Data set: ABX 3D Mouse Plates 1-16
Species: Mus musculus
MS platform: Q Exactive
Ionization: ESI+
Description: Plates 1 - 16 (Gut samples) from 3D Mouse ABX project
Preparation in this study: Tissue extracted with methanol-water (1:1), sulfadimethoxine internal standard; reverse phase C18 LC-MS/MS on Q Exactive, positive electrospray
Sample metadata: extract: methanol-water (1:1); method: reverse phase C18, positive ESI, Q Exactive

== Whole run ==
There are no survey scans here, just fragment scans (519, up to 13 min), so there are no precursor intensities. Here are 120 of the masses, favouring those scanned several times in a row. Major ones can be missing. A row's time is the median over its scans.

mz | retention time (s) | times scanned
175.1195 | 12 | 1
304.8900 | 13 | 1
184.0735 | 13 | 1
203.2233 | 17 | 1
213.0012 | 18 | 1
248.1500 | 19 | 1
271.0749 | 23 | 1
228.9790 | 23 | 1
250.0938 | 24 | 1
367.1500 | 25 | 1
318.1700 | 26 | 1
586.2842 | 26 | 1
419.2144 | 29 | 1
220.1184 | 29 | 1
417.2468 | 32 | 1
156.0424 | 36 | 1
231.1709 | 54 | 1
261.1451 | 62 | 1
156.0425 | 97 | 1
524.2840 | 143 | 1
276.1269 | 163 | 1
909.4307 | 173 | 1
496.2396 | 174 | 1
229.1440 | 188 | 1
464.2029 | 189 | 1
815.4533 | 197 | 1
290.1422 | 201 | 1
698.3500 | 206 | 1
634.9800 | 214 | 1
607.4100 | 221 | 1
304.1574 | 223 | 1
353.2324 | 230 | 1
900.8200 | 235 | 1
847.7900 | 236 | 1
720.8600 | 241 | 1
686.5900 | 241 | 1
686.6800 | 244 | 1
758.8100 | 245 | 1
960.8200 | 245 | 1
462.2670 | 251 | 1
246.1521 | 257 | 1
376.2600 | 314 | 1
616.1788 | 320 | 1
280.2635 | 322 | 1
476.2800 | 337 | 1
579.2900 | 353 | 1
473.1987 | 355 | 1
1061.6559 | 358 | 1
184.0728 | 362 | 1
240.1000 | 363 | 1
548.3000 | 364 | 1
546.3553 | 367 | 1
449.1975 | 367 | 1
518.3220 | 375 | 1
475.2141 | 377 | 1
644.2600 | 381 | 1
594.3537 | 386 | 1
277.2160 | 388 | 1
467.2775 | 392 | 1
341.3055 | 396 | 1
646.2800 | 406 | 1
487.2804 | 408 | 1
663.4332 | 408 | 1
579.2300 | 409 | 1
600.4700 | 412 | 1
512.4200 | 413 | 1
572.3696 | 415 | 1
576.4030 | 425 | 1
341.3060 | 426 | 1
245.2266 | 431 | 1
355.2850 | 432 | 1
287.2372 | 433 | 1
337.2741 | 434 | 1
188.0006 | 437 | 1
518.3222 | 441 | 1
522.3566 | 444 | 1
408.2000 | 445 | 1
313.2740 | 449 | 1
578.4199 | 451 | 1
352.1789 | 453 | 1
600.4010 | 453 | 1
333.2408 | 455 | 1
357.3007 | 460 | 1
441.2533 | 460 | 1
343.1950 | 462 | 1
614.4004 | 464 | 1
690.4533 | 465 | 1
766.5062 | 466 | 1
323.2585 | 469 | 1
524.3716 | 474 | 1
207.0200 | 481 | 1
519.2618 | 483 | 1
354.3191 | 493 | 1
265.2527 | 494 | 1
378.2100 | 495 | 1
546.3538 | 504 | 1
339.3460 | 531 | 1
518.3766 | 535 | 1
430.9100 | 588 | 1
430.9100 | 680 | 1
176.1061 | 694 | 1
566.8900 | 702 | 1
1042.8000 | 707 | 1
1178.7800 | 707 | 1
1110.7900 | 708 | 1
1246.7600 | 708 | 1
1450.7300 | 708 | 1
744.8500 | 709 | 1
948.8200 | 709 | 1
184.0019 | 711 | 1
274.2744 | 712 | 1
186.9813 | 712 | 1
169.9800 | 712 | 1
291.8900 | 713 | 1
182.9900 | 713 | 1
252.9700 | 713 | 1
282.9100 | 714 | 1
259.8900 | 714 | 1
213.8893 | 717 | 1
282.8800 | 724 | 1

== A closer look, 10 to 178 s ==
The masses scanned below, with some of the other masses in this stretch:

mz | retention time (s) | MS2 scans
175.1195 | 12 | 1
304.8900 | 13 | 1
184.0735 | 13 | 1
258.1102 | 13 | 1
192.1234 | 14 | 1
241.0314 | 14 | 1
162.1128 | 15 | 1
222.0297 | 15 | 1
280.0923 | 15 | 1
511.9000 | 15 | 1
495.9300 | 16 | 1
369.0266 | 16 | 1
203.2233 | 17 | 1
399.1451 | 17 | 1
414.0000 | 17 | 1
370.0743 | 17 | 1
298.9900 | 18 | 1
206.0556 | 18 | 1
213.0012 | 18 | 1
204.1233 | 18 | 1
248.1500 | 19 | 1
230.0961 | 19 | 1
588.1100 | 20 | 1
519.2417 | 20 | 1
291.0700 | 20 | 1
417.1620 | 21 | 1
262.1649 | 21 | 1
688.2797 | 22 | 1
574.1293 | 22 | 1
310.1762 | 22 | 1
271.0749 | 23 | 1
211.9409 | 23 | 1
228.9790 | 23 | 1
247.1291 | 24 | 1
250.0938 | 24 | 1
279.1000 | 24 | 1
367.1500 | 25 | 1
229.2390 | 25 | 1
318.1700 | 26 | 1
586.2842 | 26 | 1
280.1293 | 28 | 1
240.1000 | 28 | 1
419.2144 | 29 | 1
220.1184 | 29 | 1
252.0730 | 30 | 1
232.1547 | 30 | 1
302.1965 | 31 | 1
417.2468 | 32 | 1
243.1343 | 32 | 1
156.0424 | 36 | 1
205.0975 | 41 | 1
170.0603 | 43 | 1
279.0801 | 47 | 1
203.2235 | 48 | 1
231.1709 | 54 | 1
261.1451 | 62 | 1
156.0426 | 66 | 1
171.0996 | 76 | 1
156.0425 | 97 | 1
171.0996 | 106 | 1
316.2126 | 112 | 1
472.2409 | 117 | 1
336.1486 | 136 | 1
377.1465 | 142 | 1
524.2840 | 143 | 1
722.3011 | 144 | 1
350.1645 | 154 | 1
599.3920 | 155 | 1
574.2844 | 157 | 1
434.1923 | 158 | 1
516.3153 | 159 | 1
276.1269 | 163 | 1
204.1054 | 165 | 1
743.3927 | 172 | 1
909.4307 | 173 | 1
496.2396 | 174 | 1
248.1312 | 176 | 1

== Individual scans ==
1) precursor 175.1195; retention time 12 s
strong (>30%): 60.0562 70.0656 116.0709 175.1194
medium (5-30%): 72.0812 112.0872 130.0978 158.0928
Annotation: Level 2: Arginine | C6H14N4O2 | [M+H]+ | N=C(N)NCCCC(N)C(=O)O. (Organic acids and derivatives > Carboxylic acids and derivatives).
Annotated peaks:
- 70.0656 = C4H8N+
- 72.0812 = C4H10N+
- 112.0872 = C5H10N3+ (CH5NO2 lost)
- 116.0709 = C5H10NO2+ (*CCCC(N)C(=O)O)
- 130.0978 = C5H12N3O+ (CH3NO lost)
- 158.0928 = C6H12N3O2+ (NH3 lost)
- 175.1194 = C6H15N4O2+ (precursor)

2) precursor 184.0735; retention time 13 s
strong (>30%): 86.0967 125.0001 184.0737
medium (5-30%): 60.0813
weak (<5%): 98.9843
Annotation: The ion is C5H15NO4P+.
Structure candidates for C5H14NO4P [M]+, most likely first:
- Phosphocholine, C[N+](C)(C)CCOP(=O)([O-])O 48%
- not listed 52%
Annotated peaks:
- 60.0813 = C3H10N+
- 86.0967 = C5H12N+ (H3PO4 lost)
- 98.9843 = H4O4P+ (C5H11N lost)
- 125.0001 = C2H6O4P+ (C3H9N lost)
- 184.0737 = C5H15NO4P+ (precursor)

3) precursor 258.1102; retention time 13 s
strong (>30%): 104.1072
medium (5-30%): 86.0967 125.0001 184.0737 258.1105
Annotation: Putatively Glycero-3-phosphocholine (C8H20NO6P, [M+H]+): C[N+](C)(C)CCOP(=O)([O-])OCC(O)CO. Belongs to Lipids and lipid-like molecules > Glycerophospholipids.
Annotated peaks:
- 86.0967 = C5H12N+
- 104.1072 = C5H14NO+
- 125.0001 = C2H6O4P+
- 184.0737 = C5H15NO4P+ (C3H6O2 lost)
- 258.1105 = C8H21NO6P+ (precursor)

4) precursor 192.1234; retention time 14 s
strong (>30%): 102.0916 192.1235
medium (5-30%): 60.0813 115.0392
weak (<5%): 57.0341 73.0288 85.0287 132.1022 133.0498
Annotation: The ion is C8H18NO4+.
Structure candidates for C8H18NO4 [M]+, most likely first:
- C[N+](C)(C)CC(O)C(O)C(O)C=O (in silico) 10%
- C[N+](C)(C)CC1OC(O)C(O)C1O (in silico) 5%
- not listed 85%
Annotated peaks:
- 57.0341 = C3H5O+
- 60.0813 = C3H10N+
- 73.0288 = C3H5O2+
- 85.0287 = C4H5O2+
- 102.0916 = C5H12NO+ (C3H6O3 lost)
- 115.0392 = C5H7O3+
- 132.1022 = C6H14NO2+ (C2H4O2 lost)
- 133.0498 = C5H9O4+ (C3H9N lost)
- 192.1235 = C8H18NO4+ (precursor)

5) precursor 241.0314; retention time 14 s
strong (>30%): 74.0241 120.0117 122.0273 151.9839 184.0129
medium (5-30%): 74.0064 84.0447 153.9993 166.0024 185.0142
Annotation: C6H12N2O4S2, seen as [M+H]+. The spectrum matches Cystine, NC(CSSCC(N)C(=O)O)C(=O)O (MSI level 2). (Organic acids and derivatives > Carboxylic acids and derivatives).
Annotated peaks:
- 74.0064 = C2H4NS+
- 74.0241 = C2H4NO2+
- 120.0117 = C3H6NO2S+
- 122.0273 = C3H8NO2S+
- 151.9839 = C3H6NO2S2+ (C3H7NO2 lost)
- 153.9993 = C3H8NO2S2+ (C3H5NO2 lost)

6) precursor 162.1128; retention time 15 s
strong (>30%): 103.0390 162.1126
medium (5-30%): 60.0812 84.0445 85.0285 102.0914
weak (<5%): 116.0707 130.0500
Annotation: The ion is C7H16NO3+.
Annotated peaks:
- 60.0812 = C3H10N+
- 84.0445 = C4H6NO+
- 85.0285 = C4H5O2+
- 102.0914 = C5H12NO+ (C2H4O2 lost)
- 103.0390 = C4H7O3+ (C3H9N lost)
- 116.0707 = C5H10NO2+ (C2H6O lost)
- 162.1126 = C7H16NO3+ (precursor)

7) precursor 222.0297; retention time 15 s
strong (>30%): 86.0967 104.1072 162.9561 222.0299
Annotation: [M+K]+ of C5H14NO4P: Phosphocholine, C[N+](C)(C)CCOP(=O)([O-])O.
Structure candidates for C5H14NO4P [M+K]+, most likely first:
- Phosphocholine, C[N+](C)(C)CCOP(=O)([O-])O 91%
- not listed 9%
Annotated peaks:
- 86.0967 = C5H12N+
- 104.1072 = C5H14NO+ choline
- 162.9561 = C2H5KO4P+ (C3H9N lost)
- 222.0299 = C5H14KNO4P+ (precursor)

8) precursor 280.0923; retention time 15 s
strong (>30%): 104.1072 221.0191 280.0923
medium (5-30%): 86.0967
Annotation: Elutes with scan 3, and the two masses fit one molecule, C8H20NO6P, as [M+H]+ there and [M+Na]+ here. [M+Na]+ of C8H20NO6P: Glycero-3-phosphocholine, C[N+](C)(C)CCOP(=O)([O-])OCC(O)CO. Class: Glycerophospholipids.
Structure candidates for C8H20NO6P [M+Na]+, most likely first:
- Glycero-3-phosphocholine, C[N+](C)(C)CCOP(=O)([O-])OCC(O)CO 98%
- not listed 2%
Annotated peaks:
- 86.0967 = C5H12N+
- 104.1072 = C5H14NO+ choline
- 221.0191 = C5H11NaO6P+ (*CCOP(=O)([O-])OCC(O)CO)
- 280.0923 = C8H20NNaO6P+ (precursor)

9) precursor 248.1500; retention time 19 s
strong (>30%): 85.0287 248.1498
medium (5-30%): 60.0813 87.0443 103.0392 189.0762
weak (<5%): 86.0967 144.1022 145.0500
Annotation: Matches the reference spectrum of CAR 4:0;O: C11H21NO5, ion [M+H]+. Class: acylcarnitine.
Annotated peaks:
- 60.0813 = C3H10N+
- 85.0287 = C4H5O2+
- 103.0392 = C4H7O3+
- 144.1022 = C7H14NO2+
- 189.0762 = C8H13O5+ (C3H9N lost)
- 248.1498 = C11H22NO5+ (precursor)

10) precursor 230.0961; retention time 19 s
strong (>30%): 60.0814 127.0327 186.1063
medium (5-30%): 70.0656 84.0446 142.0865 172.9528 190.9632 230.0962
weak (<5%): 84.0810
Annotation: The ion is C9H16N3O2S+. Class: Carboxylic acids and derivatives.
Annotated peaks:
- 60.0814 = C3H10N+
- 70.0656 = C4H8N+
- 84.0446 = C4H6NO+
- 84.0810 = C5H10N+
- 127.0327 = C5H7N2S+
- 142.0865 = C7H12NO2+ (C2H4N2S lost)
- 186.1063 = C8H16N3S+ (CO2 lost)
- 230.0962 = C9H16N3O2S+ (precursor)

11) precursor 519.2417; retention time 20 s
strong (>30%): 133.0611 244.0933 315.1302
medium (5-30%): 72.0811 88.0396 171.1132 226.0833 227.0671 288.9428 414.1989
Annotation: C20H35N6O10+; most likely C20H34N6O10 as [M+H]+. No structure assigned. Class: Carboxylic acids and derivatives.
Structure candidates for C20H34N6O10 [M+H]+, most likely first:
- CC(NC(=O)C(CCC(N)=O)NC(=O)C(N)CC(=O)O)C(=O)NC(C(=O)NC(CO)C(=O)O)C(C)C (in silico) 20%
- not listed 80%
Annotated peaks:
- 72.0811 = C4H10N+
- 88.0396 = C3H6NO2+
- 133.0611 = C4H9N2O3+
- 171.1132 = C8H15N2O2+
- 226.0833 = C9H12N3O4+
- 244.0933 = C9H14N3O5+
- 414.1989 = C17H28N5O7+

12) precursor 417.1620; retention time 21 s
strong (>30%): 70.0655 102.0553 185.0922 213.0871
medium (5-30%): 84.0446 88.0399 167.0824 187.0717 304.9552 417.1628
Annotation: C16H25N4O9+; most likely C16H24N4O9 as [M+H]+. No structure assigned. Class: Polypeptides.
Structure candidates for C16H24N4O9 [M+H]+, most likely first:
- NC(CC(=O)O)C(=O)N1CCCC1C(=O)NC(CCC(=O)O)C(=O)NCC(=O)O (in silico) 17%
- not listed 83%
Annotated peaks:
- 70.0655 = C4H8N+
- 84.0446 = C4H6NO+
- 88.0399 = C3H6NO2+
- 102.0553 = C4H8NO2+
- 167.0824 = C8H11N2O2+
- 185.0922 = C8H13N2O3+
- 187.0717 = C7H11N2O4+
- 213.0871 = C9H13N2O4+
- 417.1628 = C16H25N4O9+ (precursor)

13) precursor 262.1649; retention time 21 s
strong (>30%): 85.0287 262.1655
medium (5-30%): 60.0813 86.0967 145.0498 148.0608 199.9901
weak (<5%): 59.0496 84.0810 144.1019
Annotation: Level 3: CAR 5:0;O | C12H23NO5 | [M+H]+.
Annotated peaks:
- 59.0496 = C3H7O+
- 60.0813 = C3H10N+
- 84.0810 = C5H10N+
- 85.0287 = C4H5O2+
- 86.0967 = C5H12N+
- 144.1019 = C7H14NO2+
- 145.0498 = C6H9O4+
- 148.0608 = C5H10NO4+
- 262.1655 = C12H24NO5+ (precursor)

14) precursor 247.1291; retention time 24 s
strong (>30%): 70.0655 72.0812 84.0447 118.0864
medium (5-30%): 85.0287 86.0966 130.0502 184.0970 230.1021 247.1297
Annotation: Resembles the [M+H]+ spectrum of Gamma-Glutamylalanine (CC(NC(=O)CCC(N)C(=O)O)C(=O)O, m/z 219.0975); the precursor differs by +C2H4. That gives C10H18N2O5 ([M+H]+). Treat the relationship as a lead only.
Annotated peaks:
- 70.0655 = C4H8N+
- 72.0812 = C4H10N+
- 84.0447 = C4H6NO+
- 85.0287 = C4H5O2+
- 118.0864 = C5H12NO2+
- 130.0502 = C5H8NO3+
- 184.0970 = C9H14NO3+ (CH5NO2 lost)
- 230.1021 = C10H16NO5+ (NH3 lost)
- 247.1297 = C10H19N2O5+ (precursor)

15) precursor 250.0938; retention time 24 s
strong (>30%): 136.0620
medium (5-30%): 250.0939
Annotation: The ion is C10H12N5O3+.
Annotated peaks:
- 136.0620 = C5H6N5+
- 250.0939 = C10H12N5O3+ (precursor)

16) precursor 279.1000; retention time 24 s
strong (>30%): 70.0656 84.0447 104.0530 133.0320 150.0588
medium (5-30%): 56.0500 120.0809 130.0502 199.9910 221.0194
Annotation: [M+H]+ of C10H18N2O5S: gamma-Glutamylmethionine, CSCCC(NC(=O)CCC(N)C(=O)O)C(=O)O. Class: Carboxylic acids and derivatives.
Structure candidates for C10H18N2O5S [M+H]+, most likely first:
- gamma-Glutamylmethionine, CSCCC(NC(=O)CCC(N)C(=O)O)C(=O)O 94%
- not listed 6%
Annotated peaks:
- 56.0500 = C3H6N+
- 70.0656 = C4H8N+
- 84.0447 = C4H6NO+
- 104.0530 = C4H10NS+
- 120.0809 = C8H10N+
- 130.0502 = C5H8NO3+ (*C(=O)CCC(N)C(=O)O)
- 133.0320 = C5H9O2S+ (*C(CCSC)C(=O)O)
- 150.0588 = C5H12NO2S+ (*NC(CCSC)C(=O)O)

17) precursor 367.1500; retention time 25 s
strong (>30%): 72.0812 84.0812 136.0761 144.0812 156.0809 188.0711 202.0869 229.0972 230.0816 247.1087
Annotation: The ion is C17H23N2O7+.
Structure candidates for C17H22N2O7 [M+H]+, most likely first:
- Tryptophan 2-C-mannoside, NC(Cc1c(C2OC(CO)C(O)C(O)C2O)[nH]c2ccccc12)C(=O)O 6%
- 1-beta-D-Glucopyranosyl-L-tryptophan, NC(Cc1cn(C2OC(CO)C(O)C(O)C2O)c2ccccc12)C(=O)O 5%
- not listed 89%
Annotated peaks:
- 72.0812 = C4H10N+
- 84.0812 = C5H10N+
- 136.0761 = C8H10NO+
- 144.0812 = C10H10N+
- 156.0809 = C11H10N+
- 188.0711 = C11H10NO2+
- 202.0869 = C12H12NO2+
- 229.0972 = C13H13N2O2+
- 230.0816 = C13H12NO3+
- 247.1087 = C13H15N2O3+

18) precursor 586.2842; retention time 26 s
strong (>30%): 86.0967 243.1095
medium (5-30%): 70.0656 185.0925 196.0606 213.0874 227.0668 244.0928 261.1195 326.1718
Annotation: C24H40N7O10+; most likely C24H39N7O10 as [M+H]+. No structure assigned. Class: Polypeptides.
Structure candidates for C24H39N7O10 [M+H]+, most likely first:
- CCC(C)C(NC(=O)C1CCCN1C(=O)C(N)CC(=O)O)C(=O)NC(CCC(N)=O)C(=O)NC(CC(N)=O)C(=O)O (in silico) 17%
- not listed 83%
Annotated peaks:
- 70.0656 = C4H8N+
- 86.0967 = C5H12N+
- 185.0925 = C8H13N2O3+
- 196.0606 = C9H10NO4+
- 213.0874 = C9H13N2O4+
- 227.0668 = C9H11N2O5+
- 243.1095 = C9H15N4O4+
- 244.0928 = C9H14N3O5+
- 261.1195 = C9H17N4O5+
- 326.1718 = C15H24N3O5+

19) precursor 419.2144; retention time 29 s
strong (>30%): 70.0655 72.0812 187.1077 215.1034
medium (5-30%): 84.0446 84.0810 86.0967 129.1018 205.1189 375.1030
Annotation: C17H31N4O8+; most likely C17H30N4O8 as [M+H]+. No structure assigned. Class: Polypeptides.
Annotated peaks:
- 70.0655 = C4H8N+
- 72.0812 = C4H10N+
- 84.0446 = C4H6NO+
- 84.0810 = C5H10N+
- 86.0967 = C5H12N+
- 129.1018 = C6H13N2O+
- 187.1077 = C8H15N2O3+
- 205.1189 = C8H17N2O4+
- 215.1034 = C9H15N2O4+

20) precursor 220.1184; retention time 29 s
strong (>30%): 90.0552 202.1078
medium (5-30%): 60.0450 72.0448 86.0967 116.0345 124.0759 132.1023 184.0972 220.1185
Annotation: [M+H]+, C9H17NO5, CC(C)(CO)C(O)C(=O)NCCC(=O)O, pantothenic acid [level 2] Isomers are not excluded. Belongs to Organic oxygen compounds / Organooxygen compounds.
Annotated peaks:
- 72.0448 = C3H6NO+
- 86.0967 = C5H12N+
- 90.0552 = C3H8NO2+
- 116.0345 = C4H6NO3+ (*C(=O)NCCC(=O)O)
- 124.0759 = C7H10NO+
- 184.0972 = C9H14NO3+ (2 H2O lost)
- 202.1078 = C9H16NO4+ (H2O lost)
- 220.1185 = C9H18NO5+ (precursor)

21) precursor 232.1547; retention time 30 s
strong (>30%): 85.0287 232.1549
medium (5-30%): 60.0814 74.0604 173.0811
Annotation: [M+H]+ of CAR 4:0, C11H21NO4 (rule-based lipid annotation).
Annotated peaks:
- 60.0814 = C3H10N+
- 74.0604 = C3H8NO+
- 85.0287 = C4H5O2+
- 173.0811 = C8H13O4+ (C3H9N lost)
- 232.1549 = C11H22NO4+ (precursor)

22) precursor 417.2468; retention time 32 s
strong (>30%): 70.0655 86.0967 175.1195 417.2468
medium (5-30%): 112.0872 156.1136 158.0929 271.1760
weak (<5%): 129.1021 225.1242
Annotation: C17H33N6O6+; most likely C17H32N6O6 as [M+H]+. No structure assigned. Class: Polypeptides.
Annotated peaks:
- 70.0655 = C4H8N+
- 86.0967 = C5H12N+
- 112.0872 = C5H10N3+
- 129.1021 = C6H13N2O+
- 156.1136 = C7H14N3O+
- 158.0929 = C6H12N3O2+
- 175.1195 = C6H15N4O2+
- 225.1242 = C11H17N2O3+
- 271.1760 = C12H23N4O3+
- 417.2468 = C17H33N6O6+ (precursor)

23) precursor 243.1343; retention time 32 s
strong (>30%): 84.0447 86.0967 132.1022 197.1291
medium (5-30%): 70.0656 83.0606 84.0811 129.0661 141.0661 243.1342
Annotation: The ion is C11H19N2O4+. Class: Carboxylic acids and derivatives.
Annotated peaks:
- 70.0656 = C4H8N+
- 83.0606 = C4H7N2+
- 84.0447 = C4H6NO+
- 84.0811 = C5H10N+
- 86.0967 = C5H12N+
- 129.0661 = C5H9N2O2+
- 132.1022 = C6H14NO2+
- 141.0661 = C6H9N2O2+
- 197.1291 = C10H17N2O2+ (CH2O2 lost)
- 243.1342 = C11H19N2O4+ (precursor)

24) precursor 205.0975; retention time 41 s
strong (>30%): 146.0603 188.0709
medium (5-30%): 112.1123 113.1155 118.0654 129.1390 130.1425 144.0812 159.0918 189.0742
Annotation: [M+H]+ of Tryptophan (C11H12N2O2); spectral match. NC(Cc1c[nH]c2ccccc12)C(=O)O The spectrum does not separate it from O=C(O)CNCc1c[nH]c2ccccc12. Belongs to Organoheterocyclic compounds / Indoles and derivatives.
Annotated peaks:
- 118.0654 = C8H8N+ (C3H5NO2 lost)
- 144.0812 = C10H10N+ (CH3NO2 lost)
- 146.0603 = C9H8NO+ (C2H5NO lost)
- 159.0918 = C10H11N2+ (CH2O2 lost)
- 188.0709 = C11H10NO2+ (NH3 lost)

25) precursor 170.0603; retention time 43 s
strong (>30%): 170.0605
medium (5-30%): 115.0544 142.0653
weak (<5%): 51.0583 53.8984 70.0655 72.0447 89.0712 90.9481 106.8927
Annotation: The ion is C11H8NO+.
Structure candidates for C11H9NO2 [M+H-H2O]+, most likely first:
- Indoleacrylic acid, O=C(O)C=Cc1c[nH]c2ccccc12 49%
- 3-amino-2-naphthoic acid, Nc1cc2ccccc2cc1C(=O)O 9%
- not listed 42%
Annotated peaks:
- 115.0544 = C9H7+ (C2HNO lost)
- 142.0653 = C10H8N+ (CO lost)
- 170.0605 = C11H8NO+ (precursor)

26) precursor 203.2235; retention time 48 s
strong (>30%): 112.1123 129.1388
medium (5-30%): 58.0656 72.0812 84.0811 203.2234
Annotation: C10H26N4, seen as [M+H]+. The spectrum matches Spermine, NCCCNCCCCNCCCN (MSI level 2). Compound class: Organonitrogen compounds.
Annotated peaks:
- 58.0656 = C3H8N+
- 72.0812 = C4H10N+
- 84.0811 = C5H10N+
- 129.1388 = C7H17N2+ (*CCCCNCCCN)
- 203.2234 = C10H27N4+ (precursor)

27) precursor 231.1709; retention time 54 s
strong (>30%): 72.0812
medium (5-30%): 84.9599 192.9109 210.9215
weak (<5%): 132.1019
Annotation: C11H23N2O3+; most likely C11H22N2O3 as [M+H]+. No structure assigned. Class: Carboxylic acids and derivatives.
Structure candidates for C11H22N2O3 [M+H]+, most likely first:
- Valylleucine, CC(C)CC(NC(=O)C(N)C(C)C)C(=O)O 8%
- ValylIsoleucine, CCC(C)C(NC(=O)C(N)C(C)C)C(=O)O 5%
- not listed 87%
Annotated peaks:
- 72.0812 = C4H10N+
- 132.1019 = C6H14NO2+ (C5H9NO lost)

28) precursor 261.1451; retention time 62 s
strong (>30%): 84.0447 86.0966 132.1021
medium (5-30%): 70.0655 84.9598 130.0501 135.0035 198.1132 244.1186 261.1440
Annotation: gamma-Glutamylleucine, C11H20N2O5, [M+H]+, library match (level 2). SMILES CC(C)CC(NC(=O)CCC(N)C(=O)O)C(=O)O Isomers are not excluded. Compound class: Organic acids and derivatives / Carboxylic acids and derivatives.
Annotated peaks:
- 84.0447 = C4H6NO+
- 86.0966 = C5H12N+
- 130.0501 = C5H8NO3+
- 132.1021 = C6H14NO2+
- 198.1132 = C10H16NO3+ (CH5NO2 lost)
- 244.1186 = C11H18NO5+ (NH3 lost)
- 261.1440 = C11H21N2O5+ (precursor)

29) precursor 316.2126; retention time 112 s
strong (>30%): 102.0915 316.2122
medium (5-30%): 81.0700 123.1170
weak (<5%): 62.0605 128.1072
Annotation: C16H30NO5+; most likely C16H29NO5 as [M+H]+. No structure assigned. Class: Fatty Acyls.
Structure candidates for C16H29NO5 [M+H]+, most likely first:
- COC(=O)CCC(=O)OCCN1C(C)(C)CC(O)CC1(C)C 11%
- CC1(C)CC(OC(=O)CCCC(=O)O)CC(C)(C)N1CCO (in silico) 3%
- COC(=O)CCC(=O)OC1CC(C)(C)N(CCO)C(C)(C)C1 (in silico) 3%
- not listed 83%
Annotated peaks:
- 62.0605 = C2H8NO+
- 81.0700 = C6H9+
- 102.0915 = C5H12NO+
- 123.1170 = C9H15+
- 128.1072 = C7H14NO+
- 316.2122 = C16H30NO5+ (precursor)

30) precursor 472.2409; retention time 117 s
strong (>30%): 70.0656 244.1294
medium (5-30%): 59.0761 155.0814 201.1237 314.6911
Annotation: C20H34N5O8+; most likely C20H33N5O8 as [M+H]+. No structure assigned. Class: Polypeptides.
Annotated peaks:
- 70.0656 = C4H8N+
- 155.0814 = C7H11N2O2+
- 201.1237 = C9H17N2O3+
- 244.1294 = C10H18N3O4+

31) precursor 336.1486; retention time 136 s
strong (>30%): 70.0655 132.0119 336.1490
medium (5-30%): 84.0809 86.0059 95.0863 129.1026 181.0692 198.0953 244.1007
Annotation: Formula candidates: C14H26NO6S+ 0.62. If right, neutral C14H25NO6S, [M+H]+. Assuming C14H26NO6S+: assigned product ions: 244.1007 C11H18NO3S+, 198.0953 C10H16NOS+, 181.0692 C10H13OS+, 132.0119 C4H6NO2S+, 95.0863 C7H11+, 86.0059 C3H4NS+, 84.0809 C5H10N+, 70.0655 C4H8N+.

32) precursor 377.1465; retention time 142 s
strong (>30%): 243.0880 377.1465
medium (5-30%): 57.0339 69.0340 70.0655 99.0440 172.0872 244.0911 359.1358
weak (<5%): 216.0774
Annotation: Riboflavin, C17H20N4O6, [M+H]+, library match (level 2). SMILES Cc1cc2nc3c(=O)[nH]c(=O)nc-3n(CC(O)C(O)C(O)CO)c2cc1C Regioisomers cannot be ruled out by MS2. (Organoheterocyclic compounds > Pteridines and derivatives).
Annotated peaks:
- 57.0339 = C3H5O+
- 69.0340 = C4H5O+
- 99.0440 = C5H7O2+
- 172.0872 = C10H10N3+
- 216.0774 = C11H10N3O2+
- 243.0880 = C12H11N4O2+ (*n1c2nc(=O)[nH]c(=O)c-2nc2cc(C)c(C)cc21)
- 359.1358 = C17H19N4O5+ (H2O lost)
- 377.1465 = C17H21N4O6+ (precursor)

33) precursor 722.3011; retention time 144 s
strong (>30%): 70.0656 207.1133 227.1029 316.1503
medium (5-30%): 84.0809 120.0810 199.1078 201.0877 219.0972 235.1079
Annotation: C31H44N7O13+; most likely C31H43N7O13 as [M+H]+. No structure assigned. Class: Polypeptides.
Structure candidates for C31H43N7O13 [M+H]+, most likely first:
- CC(NC(=O)C(CCC(=O)O)NC(=O)C1CCCN1C(=O)C(CC(=O)O)NC(=O)CNC(=O)C(Cc1ccccc1)NC(=O)C(N)CO)C(=O)O (in silico) 17%
- not listed 83%
Annotated peaks:
- 70.0656 = C4H8N+
- 84.0809 = C5H10N+
- 120.0810 = C8H10N+
- 199.1078 = C9H15N2O3+
- 207.1133 = C11H15N2O2+
- 219.0972 = C8H15N2O5+
- 227.1029 = C10H15N2O4+
- 235.1079 = C12H15N2O3+
- 316.1503 = C13H22N3O6+

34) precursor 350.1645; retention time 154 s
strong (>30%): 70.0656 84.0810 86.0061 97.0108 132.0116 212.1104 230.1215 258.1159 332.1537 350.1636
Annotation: C15H28NO6S+; most likely C15H27NO6S as [M+H]+. No structure assigned.
Structure candidates for C15H27NO6S [M+H]+, most likely first:
- O=C(CCCCCCCC1NC(C(=O)O)CS1)OCC(O)CO (in silico) 21%
- not listed 79%
Annotated peaks:
- 70.0656 = C4H8N+
- 84.0810 = C5H10N+
- 86.0061 = C3H4NS+
- 97.0108 = C5H5S+
- 132.0116 = C4H6NO2S+
- 212.1104 = C11H18NOS+
- 230.1215 = C11H20NO2S+
- 258.1159 = C12H20NO3S+ (C3H8O3 lost)
- 332.1537 = C15H26NO5S+ (H2O lost)
- 350.1636 = C15H28NO6S+ (precursor)

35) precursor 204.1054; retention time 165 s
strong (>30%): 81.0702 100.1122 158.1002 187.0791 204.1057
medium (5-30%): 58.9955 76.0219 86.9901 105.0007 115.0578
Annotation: The ion is C9H18NO2S+. Class: Carboxylic acids and derivatives.
Annotated peaks:
- 58.9955 = C2H3S+
- 76.0219 = C2H6NS+
- 81.0702 = C6H9+
- 86.9901 = C3H3OS+
- 100.1122 = C6H14N+
- 105.0007 = C3H5O2S+ (C6H13N lost)
- 115.0578 = C6H11S+ (C3H7NO2 lost)
- 158.1002 = C8H16NS+ (CH2O2 lost)
- 187.0791 = C9H15O2S+ (NH3 lost)
- 204.1057 = C9H18NO2S+ (precursor)

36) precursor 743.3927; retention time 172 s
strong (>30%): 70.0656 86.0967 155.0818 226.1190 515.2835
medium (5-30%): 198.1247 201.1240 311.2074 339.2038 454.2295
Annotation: C32H55N8O12+; most likely C32H54N8O12 as [M+H]+. No structure assigned.
Annotated peaks:
- 70.0656 = C4H8N+
- 86.0967 = C5H12N+
- 155.0818 = C7H11N2O2+
- 198.1247 = C9H16N3O2+
- 201.1240 = C9H17N2O3+
- 226.1190 = C10H16N3O3+

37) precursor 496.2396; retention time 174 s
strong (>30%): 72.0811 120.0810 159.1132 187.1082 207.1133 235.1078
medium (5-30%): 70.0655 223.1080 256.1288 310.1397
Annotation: C22H34N5O8+; most likely C22H33N5O8 as [M+H]+. No structure assigned. Class: Polypeptides.
Structure candidates for C22H33N5O8 [M+H]+, most likely first:
- CC(C)C(NC(=O)C(N)CO)C(=O)NC(CO)C(=O)NC(Cc1ccccc1)C(=O)NCC(=O)O (in silico) 22%
- not listed 78%
Annotated peaks:
- 70.0655 = C4H8N+
- 72.0811 = C4H10N+
- 120.0810 = C8H10N+
- 159.1132 = C7H15N2O2+
- 187.1082 = C8H15N2O3+
- 207.1133 = C11H15N2O2+
- 223.1080 = C11H15N2O3+
- 235.1078 = C12H15N2O3+
- 256.1288 = C11H18N3O4+
- 310.1397 = C14H20N3O5+

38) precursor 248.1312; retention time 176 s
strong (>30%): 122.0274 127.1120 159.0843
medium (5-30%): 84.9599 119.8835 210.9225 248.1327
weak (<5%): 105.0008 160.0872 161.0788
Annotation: C11H22NO3S+; most likely C11H21NO3S as [M+H]+. No structure assigned. Class: Carboxylic acids and derivatives.
Structure candidates for C11H21NO3S [M+H]+, most likely first:
- CCCCCC(=O)CCSCC(N)C(=O)O (in silico) 10%
- not listed 90%
Annotated peaks:
- 105.0008 = C3H5O2S+
- 122.0274 = C3H8NO2S+
- 127.1120 = C8H15O+
- 159.0843 = C8H15OS+ (C3H7NO2 lost)
- 248.1327 = C11H22NO3S+ (precursor)

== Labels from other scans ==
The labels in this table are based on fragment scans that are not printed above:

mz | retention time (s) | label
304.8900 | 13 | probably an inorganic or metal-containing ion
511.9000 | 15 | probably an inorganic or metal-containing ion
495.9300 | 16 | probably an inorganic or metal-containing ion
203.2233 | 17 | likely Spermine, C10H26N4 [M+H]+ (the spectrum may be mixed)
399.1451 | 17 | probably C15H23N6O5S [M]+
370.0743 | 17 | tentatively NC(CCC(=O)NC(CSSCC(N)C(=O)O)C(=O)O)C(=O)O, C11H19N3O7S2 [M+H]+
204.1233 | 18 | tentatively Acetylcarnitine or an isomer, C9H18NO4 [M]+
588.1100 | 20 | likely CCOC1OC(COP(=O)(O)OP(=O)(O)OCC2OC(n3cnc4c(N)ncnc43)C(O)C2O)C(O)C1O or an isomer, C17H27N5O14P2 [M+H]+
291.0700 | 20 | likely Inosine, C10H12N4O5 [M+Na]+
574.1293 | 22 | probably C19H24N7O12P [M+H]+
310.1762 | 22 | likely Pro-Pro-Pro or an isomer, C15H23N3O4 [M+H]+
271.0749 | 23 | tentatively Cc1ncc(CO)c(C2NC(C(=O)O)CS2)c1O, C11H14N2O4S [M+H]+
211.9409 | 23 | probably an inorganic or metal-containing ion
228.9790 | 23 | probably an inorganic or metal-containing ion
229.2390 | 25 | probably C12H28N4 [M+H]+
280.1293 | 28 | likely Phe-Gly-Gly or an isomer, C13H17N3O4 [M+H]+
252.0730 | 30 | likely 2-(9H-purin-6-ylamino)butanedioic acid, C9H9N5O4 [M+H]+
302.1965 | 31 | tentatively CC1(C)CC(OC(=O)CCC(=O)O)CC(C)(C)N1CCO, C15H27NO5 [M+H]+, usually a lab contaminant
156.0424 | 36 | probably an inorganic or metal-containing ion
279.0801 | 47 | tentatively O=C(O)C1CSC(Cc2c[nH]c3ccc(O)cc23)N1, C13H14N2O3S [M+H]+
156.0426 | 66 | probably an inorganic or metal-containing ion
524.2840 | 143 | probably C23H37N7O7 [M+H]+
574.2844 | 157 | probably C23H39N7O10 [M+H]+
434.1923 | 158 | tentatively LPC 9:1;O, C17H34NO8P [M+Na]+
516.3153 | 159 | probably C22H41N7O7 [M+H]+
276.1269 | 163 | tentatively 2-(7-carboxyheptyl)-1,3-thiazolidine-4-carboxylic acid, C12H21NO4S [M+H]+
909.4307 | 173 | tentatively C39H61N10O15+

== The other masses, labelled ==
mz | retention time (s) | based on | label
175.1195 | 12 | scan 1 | putatively Arginine, C6H14N4O2 [M+H]+
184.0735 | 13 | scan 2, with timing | probably [M+H]+ of the molecule that gives 222.0297 (Phosphocholine)
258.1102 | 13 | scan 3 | putatively Glycero-3-phosphocholine, C8H20NO6P [M+H]+
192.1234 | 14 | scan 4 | C8H18NO4+
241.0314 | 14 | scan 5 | putatively Cystine, C6H12N2O4S2 [M+H]+
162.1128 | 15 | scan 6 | C7H16NO3+
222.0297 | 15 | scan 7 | Phosphocholine, C5H14NO4P [M+K]+
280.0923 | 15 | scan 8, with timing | probably [M+Na]+ of the molecule that gives 258.1102 (putatively Glycero-3-phosphocholine)
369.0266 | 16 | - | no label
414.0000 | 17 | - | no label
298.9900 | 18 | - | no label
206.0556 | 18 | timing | probably [M+Na]+ of the molecule that gives 222.0297 (Phosphocholine)
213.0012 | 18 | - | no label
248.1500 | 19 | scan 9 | putatively CAR 4:0;O, C11H21NO5 [M+H]+
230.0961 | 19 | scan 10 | C9H16N3O2S+
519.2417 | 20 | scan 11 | probably C20H34N6O10 [M+H]+
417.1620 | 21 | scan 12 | probably C16H24N4O9 [M+H]+
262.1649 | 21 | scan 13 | CAR 5:0;O, C12H23NO5 [M+H]+
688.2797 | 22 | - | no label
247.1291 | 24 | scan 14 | probably C10H18N2O5 [M+H]+
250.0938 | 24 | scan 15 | C10H12N5O3+
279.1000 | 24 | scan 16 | gamma-Glutamylmethionine, C10H18N2O5S [M+H]+
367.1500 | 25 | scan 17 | C17H23N2O7+
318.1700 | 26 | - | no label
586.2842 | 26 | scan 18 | probably C24H39N7O10 [M+H]+
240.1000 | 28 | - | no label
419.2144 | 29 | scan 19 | probably C17H30N4O8 [M+H]+
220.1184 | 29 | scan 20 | putatively pantothenic acid, C9H17NO5 [M+H]+
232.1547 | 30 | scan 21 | CAR 4:0, C11H21NO4 [M+H]+
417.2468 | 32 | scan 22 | probably C17H32N6O6 [M+H]+
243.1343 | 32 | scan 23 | C11H19N2O4+
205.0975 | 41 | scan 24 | putatively Tryptophan or an isomer, C11H12N2O2 [M+H]+
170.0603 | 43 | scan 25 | C11H8NO+
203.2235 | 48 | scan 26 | putatively Spermine, C10H26N4 [M+H]+
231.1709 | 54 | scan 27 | probably C11H22N2O3 [M+H]+
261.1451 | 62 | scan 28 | putatively gamma-Glutamylleucine or an isomer, C11H20N2O5 [M+H]+
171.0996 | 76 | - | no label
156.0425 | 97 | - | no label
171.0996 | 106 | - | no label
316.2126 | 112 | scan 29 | probably C16H29NO5 [M+H]+
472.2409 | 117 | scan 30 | probably C20H33N5O8 [M+H]+
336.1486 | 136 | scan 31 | no label
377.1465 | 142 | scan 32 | putatively Riboflavin, C17H20N4O6 [M+H]+
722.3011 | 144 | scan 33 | probably C31H43N7O13 [M+H]+
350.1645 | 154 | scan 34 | probably C15H27NO6S [M+H]+
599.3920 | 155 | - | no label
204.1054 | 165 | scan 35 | C9H18NO2S+
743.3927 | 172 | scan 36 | probably C32H54N8O12 [M+H]+
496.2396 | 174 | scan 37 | probably C22H33N5O8 [M+H]+
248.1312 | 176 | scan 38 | probably C11H21NO3S [M+H]+

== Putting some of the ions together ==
- At 13 s, 2 masses probably come from one molecule, putatively Glycero-3-phosphocholine (C8H20NO6P): 258.1102 [M+H]+ and 280.0923 [M+Na]+.
- At 15 s, 3 masses probably come from one molecule, Phosphocholine (C5H14NO4P): 222.0297 [M+K]+, 184.0735 [M+H]+ and 206.0556 [M+Na]+.